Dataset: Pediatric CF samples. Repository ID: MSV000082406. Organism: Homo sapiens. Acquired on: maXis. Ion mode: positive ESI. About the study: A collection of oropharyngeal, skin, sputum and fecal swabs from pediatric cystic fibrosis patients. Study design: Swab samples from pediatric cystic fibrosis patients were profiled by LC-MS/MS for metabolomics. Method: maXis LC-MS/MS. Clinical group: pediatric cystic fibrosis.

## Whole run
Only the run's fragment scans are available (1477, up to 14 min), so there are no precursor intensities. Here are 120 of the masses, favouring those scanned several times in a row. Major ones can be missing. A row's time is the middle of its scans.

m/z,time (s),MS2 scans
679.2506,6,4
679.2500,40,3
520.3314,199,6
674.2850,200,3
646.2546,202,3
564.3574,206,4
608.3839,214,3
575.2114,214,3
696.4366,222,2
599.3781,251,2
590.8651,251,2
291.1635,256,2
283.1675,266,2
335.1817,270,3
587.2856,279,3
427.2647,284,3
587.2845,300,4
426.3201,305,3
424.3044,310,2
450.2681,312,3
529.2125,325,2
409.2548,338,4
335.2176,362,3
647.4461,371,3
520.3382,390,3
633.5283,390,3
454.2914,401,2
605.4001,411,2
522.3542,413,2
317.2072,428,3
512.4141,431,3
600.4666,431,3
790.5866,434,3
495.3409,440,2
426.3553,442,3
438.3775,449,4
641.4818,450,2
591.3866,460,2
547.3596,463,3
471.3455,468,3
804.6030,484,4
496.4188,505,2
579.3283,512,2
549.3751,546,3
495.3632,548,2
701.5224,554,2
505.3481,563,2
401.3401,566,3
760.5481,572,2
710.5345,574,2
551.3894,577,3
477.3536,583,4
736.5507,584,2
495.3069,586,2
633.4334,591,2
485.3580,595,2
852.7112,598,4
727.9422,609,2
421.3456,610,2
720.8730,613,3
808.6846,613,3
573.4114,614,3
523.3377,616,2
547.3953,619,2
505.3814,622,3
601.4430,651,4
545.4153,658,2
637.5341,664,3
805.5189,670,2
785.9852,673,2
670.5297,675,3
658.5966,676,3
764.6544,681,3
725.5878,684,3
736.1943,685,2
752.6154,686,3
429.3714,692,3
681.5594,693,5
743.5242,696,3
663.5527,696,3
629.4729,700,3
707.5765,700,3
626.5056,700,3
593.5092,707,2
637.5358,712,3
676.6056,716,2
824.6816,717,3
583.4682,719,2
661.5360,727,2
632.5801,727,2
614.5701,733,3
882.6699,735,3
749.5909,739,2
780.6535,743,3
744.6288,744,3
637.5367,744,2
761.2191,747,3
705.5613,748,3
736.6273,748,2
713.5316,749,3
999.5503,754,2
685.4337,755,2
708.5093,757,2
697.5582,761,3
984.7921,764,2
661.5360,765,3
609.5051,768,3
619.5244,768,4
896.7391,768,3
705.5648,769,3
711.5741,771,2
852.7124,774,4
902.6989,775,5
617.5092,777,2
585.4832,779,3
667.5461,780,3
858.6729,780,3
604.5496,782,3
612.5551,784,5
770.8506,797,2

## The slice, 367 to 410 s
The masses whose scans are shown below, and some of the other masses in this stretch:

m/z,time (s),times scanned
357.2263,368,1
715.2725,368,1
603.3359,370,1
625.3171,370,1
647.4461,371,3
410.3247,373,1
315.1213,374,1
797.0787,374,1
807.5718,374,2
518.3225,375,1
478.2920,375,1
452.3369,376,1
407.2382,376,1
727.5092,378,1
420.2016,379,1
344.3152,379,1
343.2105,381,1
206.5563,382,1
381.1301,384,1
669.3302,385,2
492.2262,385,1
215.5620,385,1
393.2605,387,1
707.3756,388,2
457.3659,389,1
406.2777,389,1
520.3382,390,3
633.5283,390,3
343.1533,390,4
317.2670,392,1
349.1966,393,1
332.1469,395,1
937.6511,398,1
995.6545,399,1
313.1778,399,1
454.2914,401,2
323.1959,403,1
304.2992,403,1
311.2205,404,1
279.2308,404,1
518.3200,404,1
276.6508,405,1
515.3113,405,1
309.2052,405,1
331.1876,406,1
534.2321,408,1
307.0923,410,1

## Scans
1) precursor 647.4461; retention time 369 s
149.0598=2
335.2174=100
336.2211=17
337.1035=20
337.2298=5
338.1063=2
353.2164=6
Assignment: Composition C36H64NaO8+; not identified further.
Annotated peaks: 335.2174 C18H32NaO4+; 353.2164 C16H33O8+

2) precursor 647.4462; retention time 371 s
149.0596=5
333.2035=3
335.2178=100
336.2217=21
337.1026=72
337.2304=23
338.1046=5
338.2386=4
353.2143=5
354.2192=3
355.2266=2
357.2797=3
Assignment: Composition C36H64NaO8+; not identified further.

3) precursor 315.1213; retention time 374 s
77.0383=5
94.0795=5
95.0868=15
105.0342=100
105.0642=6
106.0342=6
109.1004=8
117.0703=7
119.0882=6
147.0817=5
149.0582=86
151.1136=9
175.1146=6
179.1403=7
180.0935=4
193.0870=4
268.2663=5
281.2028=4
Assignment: Tentatively Diethylene glycol dibenzoate, O=C(OCCOCCOC(=O)c1ccccc1)c1ccccc1 (C18H18O5, [M+H]+).

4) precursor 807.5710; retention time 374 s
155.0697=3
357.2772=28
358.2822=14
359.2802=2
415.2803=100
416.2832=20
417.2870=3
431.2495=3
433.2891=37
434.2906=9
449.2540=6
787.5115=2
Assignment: Composition C48H80NaO8+; not identified further. Class: Steroids and steroid derivatives.
Annotated peaks: 415.2803 C24H40NaO4+; 433.2891 C33H37+; 449.2540 C25H37O7+

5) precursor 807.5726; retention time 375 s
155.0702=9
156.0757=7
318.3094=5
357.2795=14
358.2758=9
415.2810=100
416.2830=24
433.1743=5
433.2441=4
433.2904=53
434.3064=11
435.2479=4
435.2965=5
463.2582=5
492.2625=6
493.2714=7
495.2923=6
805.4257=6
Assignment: Composition C48H80NaO8+; not identified further.
Annotated peaks: 155.0702 C8H11O3+; 357.2795 C24H37O2+; 415.2810 C24H40NaO4+

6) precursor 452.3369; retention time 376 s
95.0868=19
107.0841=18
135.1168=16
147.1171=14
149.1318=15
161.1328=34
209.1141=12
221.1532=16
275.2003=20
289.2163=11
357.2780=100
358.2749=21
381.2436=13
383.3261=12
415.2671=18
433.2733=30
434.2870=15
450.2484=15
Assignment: Tentative composition C26H46NO5+. Class: Steroids and steroid derivatives.
Annotated peaks: 135.1168 C10H15+; 147.1171 C11H15+; 149.1318 C11H17+; 161.1328 C12H17+; 221.1532 C14H21O2+; 275.2003 C18H27O2+; 289.2163 C19H29O2+; 357.2780 C24H37O2+; 358.2749 C23H36NO2+

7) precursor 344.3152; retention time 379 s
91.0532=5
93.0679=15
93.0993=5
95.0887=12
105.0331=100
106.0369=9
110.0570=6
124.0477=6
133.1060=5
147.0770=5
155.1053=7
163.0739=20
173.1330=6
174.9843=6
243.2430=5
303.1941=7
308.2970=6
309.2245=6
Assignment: Tentative composition C20H42NO3+.

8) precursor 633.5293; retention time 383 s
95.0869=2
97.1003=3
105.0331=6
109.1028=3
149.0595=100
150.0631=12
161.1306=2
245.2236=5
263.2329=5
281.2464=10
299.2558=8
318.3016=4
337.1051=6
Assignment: Tentative composition C36H73O8+.
Annotated peaks: 105.0331 C7H5O+; 149.0595 C9H9O2+; 281.2464 C18H33O2+

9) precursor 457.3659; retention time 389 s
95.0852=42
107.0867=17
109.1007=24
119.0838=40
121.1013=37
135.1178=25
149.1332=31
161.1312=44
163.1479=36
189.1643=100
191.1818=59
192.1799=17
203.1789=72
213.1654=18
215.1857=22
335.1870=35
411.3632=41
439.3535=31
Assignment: Composition C30H49O3+; not identified further.

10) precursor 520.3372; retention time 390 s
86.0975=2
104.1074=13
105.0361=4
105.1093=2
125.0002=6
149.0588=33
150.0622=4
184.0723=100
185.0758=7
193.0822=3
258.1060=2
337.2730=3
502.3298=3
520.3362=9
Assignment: Level 3: LPC 18:2 | C26H50NO7P | [M+H]+. Double-bond position and branching are not determined.
Annotated peaks: 104.1074 C5H14NO+; 125.0002 C2H6O4P+; 149.0588 C9H9O2+; 184.0723 C5H15NO4P+; 520.3362 C26H51NO7P+ precursor

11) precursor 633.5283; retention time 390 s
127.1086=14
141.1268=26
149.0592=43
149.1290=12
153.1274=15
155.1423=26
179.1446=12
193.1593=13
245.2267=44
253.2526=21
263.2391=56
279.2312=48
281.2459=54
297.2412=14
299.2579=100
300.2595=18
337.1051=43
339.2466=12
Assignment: Composition C36H73O8+; not identified further. Class: Fatty Acyls.
Annotated peaks: 141.1268 C9H17O+; 149.0592 C9H9O2+; 153.1274 C10H17O+; 155.1423 C10H19O+; 193.1593 C13H21O+; 245.2267 C18H29+; 253.2526 C17H33O+; 279.2312 C18H31O2+; 281.2459 C18H33O2+; 297.2412 C18H33O3+; 299.2579 C18H35O3+

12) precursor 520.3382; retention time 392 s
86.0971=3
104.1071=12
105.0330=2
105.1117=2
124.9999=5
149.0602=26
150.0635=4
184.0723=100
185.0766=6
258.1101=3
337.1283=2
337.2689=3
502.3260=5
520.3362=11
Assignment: Lipid: LPC 18:2 (C26H50NO7P, [M+H]+). The chain is known only by its carbons and double bonds.
Annotated peaks: 104.1071 C5H14NO+; 124.9999 C2H6O4P+; 149.0602 C9H9O2+; 184.0723 C5H15NO4P+; 520.3362 C26H51NO7P+ precursor

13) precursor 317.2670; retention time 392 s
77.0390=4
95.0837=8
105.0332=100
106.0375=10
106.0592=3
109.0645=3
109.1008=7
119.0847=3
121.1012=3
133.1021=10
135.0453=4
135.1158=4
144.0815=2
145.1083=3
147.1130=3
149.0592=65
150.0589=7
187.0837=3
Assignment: C18H37O4+; most likely C18H36O4 as [M+H]+. No structure assigned.

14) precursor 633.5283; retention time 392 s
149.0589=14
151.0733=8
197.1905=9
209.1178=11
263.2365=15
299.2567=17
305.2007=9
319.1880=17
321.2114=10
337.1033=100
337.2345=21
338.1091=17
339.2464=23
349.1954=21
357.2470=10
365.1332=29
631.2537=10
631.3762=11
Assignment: Tentative composition C36H73O8+. A better scan would help confirm this.

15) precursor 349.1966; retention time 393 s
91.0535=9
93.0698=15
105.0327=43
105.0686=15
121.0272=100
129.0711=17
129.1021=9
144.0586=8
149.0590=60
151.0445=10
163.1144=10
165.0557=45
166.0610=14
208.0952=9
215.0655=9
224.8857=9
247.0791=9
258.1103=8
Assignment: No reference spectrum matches. No confident formula. By mass alone: 129.1021 C6H13N2O+, 93.0698 C7H9+, 91.0535 C7H7+.

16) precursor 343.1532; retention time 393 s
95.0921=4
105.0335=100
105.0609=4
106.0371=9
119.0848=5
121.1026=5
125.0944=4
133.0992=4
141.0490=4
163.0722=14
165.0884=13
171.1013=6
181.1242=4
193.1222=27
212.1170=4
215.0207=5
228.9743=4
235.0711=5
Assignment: [M+H]+ of C20H22O5; a weak lead is Di(propylene glycol) dibenzoate, CC(COCC(C)OC(=O)c1ccccc1)OC(=O)c1ccccc1 or something close to it.
Ranked candidates for C20H22O5 [M+H]+: Di(propylene glycol) dibenzoate, CC(COCC(C)OC(=O)c1ccccc1)OC(=O)c1ccccc1, p=0.23; 2-(2-benzoyloxypropoxy)propyl benzoate, CC(COC(=O)c1ccccc1)OCC(C)OC(=O)c1ccccc1, p=0.04; not listed, p=0.73
Annotated peaks: 105.0335 C7H5O+; 119.0848 C9H11+; 171.1013 C9H15O3+; 193.1222 C12H17O2+

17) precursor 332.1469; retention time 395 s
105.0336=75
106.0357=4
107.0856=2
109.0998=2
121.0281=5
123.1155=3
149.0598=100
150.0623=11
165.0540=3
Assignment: Likely Diethylene glycol dibenzoate, O=C(OCCOCCOC(=O)c1ccccc1)c1ccccc1 or a close isomer (C18H18O5, [M+NH4]+). Class: Benzene and substituted derivatives.
Ranked candidates for C18H18O5 [M+NH4]+: Diethylene glycol dibenzoate, O=C(OCCOCCOC(=O)c1ccccc1)c1ccccc1, p=0.46; not listed, p=0.54
Annotated peaks: 105.0336 C7H5O+; 121.0281 C7H5O2+; 149.0598 C9H9O2+

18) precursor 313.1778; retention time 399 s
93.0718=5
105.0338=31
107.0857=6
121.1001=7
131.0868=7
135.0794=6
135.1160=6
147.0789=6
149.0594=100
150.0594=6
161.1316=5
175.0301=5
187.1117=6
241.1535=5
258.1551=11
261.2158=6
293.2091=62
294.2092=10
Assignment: Tentative composition C20H25O3+.
Annotated peaks: 105.0338 C7H5O+; 107.0857 C8H11+; 121.1001 C9H13+; 135.0794 C9H11O+; 135.1160 C10H15+; 149.0594 C9H9O2+; 161.1316 C12H17+; 187.1117 C13H15O+

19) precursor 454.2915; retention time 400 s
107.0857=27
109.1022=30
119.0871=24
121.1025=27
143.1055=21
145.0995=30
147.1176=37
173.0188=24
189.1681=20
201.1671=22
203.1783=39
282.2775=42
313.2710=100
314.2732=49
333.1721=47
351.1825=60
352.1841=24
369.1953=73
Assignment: lysophosphatidylethanolamine; LPE 16:0; C21H44NO7P; [M+H]+.
Annotated peaks: 107.0857 C8H11+; 143.1055 C8H15O2+; 147.1176 C11H15+; 203.1783 C15H23+; 282.2775 C18H36NO+

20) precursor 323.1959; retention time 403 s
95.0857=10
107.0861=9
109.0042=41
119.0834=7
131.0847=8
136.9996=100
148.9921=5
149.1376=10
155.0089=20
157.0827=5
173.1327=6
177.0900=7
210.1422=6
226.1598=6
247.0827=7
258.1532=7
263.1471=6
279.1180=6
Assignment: Tentative composition C15H32O5P+. A better scan would help confirm this.
Ranked candidates for C15H31O5P [M+H]+: butyl 3-dibutoxyphosphorylpropanoate, CCCCOC(=O)CCP(=O)(OCCCC)OCCCC, p=0.31; not listed, p=0.69
Annotated peaks: 95.0857 C7H11+; 107.0861 C8H11+; 109.0042 C2H6O3P+; 131.0847 C10H11+; 136.9996 C3H6O4P+; 173.1327 C13H17+; 177.0900 C11H13O2+

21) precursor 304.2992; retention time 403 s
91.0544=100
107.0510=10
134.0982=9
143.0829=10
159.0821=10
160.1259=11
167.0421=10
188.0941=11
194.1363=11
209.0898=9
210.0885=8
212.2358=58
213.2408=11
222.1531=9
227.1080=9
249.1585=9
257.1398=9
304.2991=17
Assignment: [M]+ of C21H38N; a weak lead is Benzododecinium, CCCCCCCCCCCC[N+](C)(C)Cc1ccccc1 or something close to it.

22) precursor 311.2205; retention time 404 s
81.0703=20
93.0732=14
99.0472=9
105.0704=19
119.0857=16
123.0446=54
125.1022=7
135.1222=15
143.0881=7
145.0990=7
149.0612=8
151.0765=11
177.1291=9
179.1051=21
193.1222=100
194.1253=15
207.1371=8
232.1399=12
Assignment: Composition C18H31O4+; not identified further.
Annotated peaks: 81.0703 C6H9+; 105.0704 C8H9+; 119.0857 C9H11+; 123.0446 C7H7O2+; 193.1222 C12H17O2+; 207.1371 C13H19O2+

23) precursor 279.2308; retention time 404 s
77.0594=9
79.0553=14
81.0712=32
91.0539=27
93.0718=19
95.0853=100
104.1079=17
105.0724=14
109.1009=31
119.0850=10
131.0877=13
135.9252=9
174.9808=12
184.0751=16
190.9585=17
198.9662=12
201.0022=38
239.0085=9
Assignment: Composition C18H31O2+; not identified further.

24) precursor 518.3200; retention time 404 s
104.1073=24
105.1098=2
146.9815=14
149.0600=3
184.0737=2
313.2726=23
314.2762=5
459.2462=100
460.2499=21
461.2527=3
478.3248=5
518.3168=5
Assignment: Tentative: LPC 16:0 (C24H50NO7P, [M+Na]+).
Annotated peaks: 104.1073 C5H14NO+; 146.9815 C2H5NaO4P+; 313.2726 C19H37O3+; 459.2462 C21H41NaO7P+; 518.3168 C24H50NNaO7P+ precursor

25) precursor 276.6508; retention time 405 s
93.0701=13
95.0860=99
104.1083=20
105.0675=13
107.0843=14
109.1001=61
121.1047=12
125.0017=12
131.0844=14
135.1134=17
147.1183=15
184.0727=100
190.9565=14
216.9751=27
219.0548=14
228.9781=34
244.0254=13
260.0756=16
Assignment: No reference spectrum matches. No confident formula.

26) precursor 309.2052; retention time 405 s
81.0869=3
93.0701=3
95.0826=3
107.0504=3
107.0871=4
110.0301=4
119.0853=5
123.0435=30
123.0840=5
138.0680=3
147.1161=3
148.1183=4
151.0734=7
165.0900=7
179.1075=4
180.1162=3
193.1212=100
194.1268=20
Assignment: Tentative composition C18H29O4+. A better scan would help confirm this.
Annotated peaks: 119.0853 C9H11+; 123.0435 C7H7O2+; 165.0900 C10H13O2+; 193.1212 C12H17O2+

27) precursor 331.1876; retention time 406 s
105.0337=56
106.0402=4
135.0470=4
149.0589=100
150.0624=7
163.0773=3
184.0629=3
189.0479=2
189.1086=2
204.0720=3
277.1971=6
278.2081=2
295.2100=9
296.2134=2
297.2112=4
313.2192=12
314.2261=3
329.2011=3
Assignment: Tentative composition C18H28NaO4+. This ion alone may not settle the call.
Annotated peaks: 105.0337 C7H5O+; 149.0589 C9H9O2+

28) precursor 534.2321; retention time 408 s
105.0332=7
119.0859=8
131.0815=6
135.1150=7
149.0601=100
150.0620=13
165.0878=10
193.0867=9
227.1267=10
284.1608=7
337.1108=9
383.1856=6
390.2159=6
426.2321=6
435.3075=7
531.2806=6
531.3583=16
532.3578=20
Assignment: C27H36NO10+; most likely C27H32O10 as [M+NH4]+. No structure assigned. Class: Benzene and substituted derivatives. A better scan would help confirm this.
Ranked candidates for C27H32O10 [M+NH4]+: O=C(CCCC(=O)OCCOCCOC(=O)c1ccccc1)OCCOCCOC(=O)c1ccccc1 (in silico), p=0.16; not listed, p=0.84
Annotated peaks: 105.0332 C7H5O+; 119.0859 C9H11+; 149.0601 C9H9O2+; 227.1267 C12H19O4+; 383.1856 C23H27O5+

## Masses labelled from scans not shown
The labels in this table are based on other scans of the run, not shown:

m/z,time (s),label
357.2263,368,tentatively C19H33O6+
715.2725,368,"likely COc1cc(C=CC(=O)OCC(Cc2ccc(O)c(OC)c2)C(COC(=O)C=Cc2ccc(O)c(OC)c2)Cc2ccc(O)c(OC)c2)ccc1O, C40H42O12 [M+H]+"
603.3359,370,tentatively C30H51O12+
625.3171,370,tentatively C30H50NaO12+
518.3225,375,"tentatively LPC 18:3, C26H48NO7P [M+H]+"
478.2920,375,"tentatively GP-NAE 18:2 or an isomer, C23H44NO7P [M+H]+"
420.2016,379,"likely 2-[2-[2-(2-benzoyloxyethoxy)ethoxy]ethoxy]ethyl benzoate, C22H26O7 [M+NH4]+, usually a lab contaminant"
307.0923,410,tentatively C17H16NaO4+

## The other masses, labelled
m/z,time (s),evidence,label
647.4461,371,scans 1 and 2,C36H64NaO8+
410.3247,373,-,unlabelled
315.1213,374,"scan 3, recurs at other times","tentatively Diethylene glycol dibenzoate, C18H18O5 [M+H]+, usually a lab contaminant (perhaps background, or a peak's tail)"
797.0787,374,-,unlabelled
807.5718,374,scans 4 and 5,C48H80NaO8+
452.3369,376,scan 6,tentatively C26H46NO5+
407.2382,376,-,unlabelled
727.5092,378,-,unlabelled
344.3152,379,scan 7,tentatively C20H42NO3+
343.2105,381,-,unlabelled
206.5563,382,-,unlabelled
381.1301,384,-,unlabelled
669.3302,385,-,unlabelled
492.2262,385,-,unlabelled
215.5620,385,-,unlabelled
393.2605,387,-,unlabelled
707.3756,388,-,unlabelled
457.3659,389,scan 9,probably C30H49O3+
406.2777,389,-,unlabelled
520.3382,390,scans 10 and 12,"LPC 18:2, C26H50NO7P [M+H]+"
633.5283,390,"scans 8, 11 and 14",tentatively C36H73O8+
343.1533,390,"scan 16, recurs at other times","tentatively Di(propylene glycol) dibenzoate or an isomer, C20H22O5 [M+H]+, usually a lab contaminant (perhaps background, or a peak's tail)"
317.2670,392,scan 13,probably C18H36O4 [M+H]+
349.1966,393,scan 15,unlabelled
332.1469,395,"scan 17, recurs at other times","likely Diethylene glycol dibenzoate or an isomer, C18H18O5 [M+NH4]+, usually a lab contaminant (perhaps background, or a peak's tail)"
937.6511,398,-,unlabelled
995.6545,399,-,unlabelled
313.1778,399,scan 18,tentatively C20H25O3+
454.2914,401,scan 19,"LPE 16:0, C21H44NO7P [M+H]+"
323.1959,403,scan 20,tentatively C15H32O5P+
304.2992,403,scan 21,"tentatively Benzododecinium or an isomer, C21H38N [M]+, usually a lab contaminant"
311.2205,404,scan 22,C18H31O4+
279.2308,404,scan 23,probably C18H31O2+
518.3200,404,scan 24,"tentatively LPC 16:0 or an isomer, C24H50NO7P [M+Na]+"
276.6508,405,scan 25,unlabelled
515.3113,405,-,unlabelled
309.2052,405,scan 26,tentatively C18H29O4+
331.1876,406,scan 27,tentatively C18H28NaO4+
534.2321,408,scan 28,probably C27H32O10 [M+NH4]+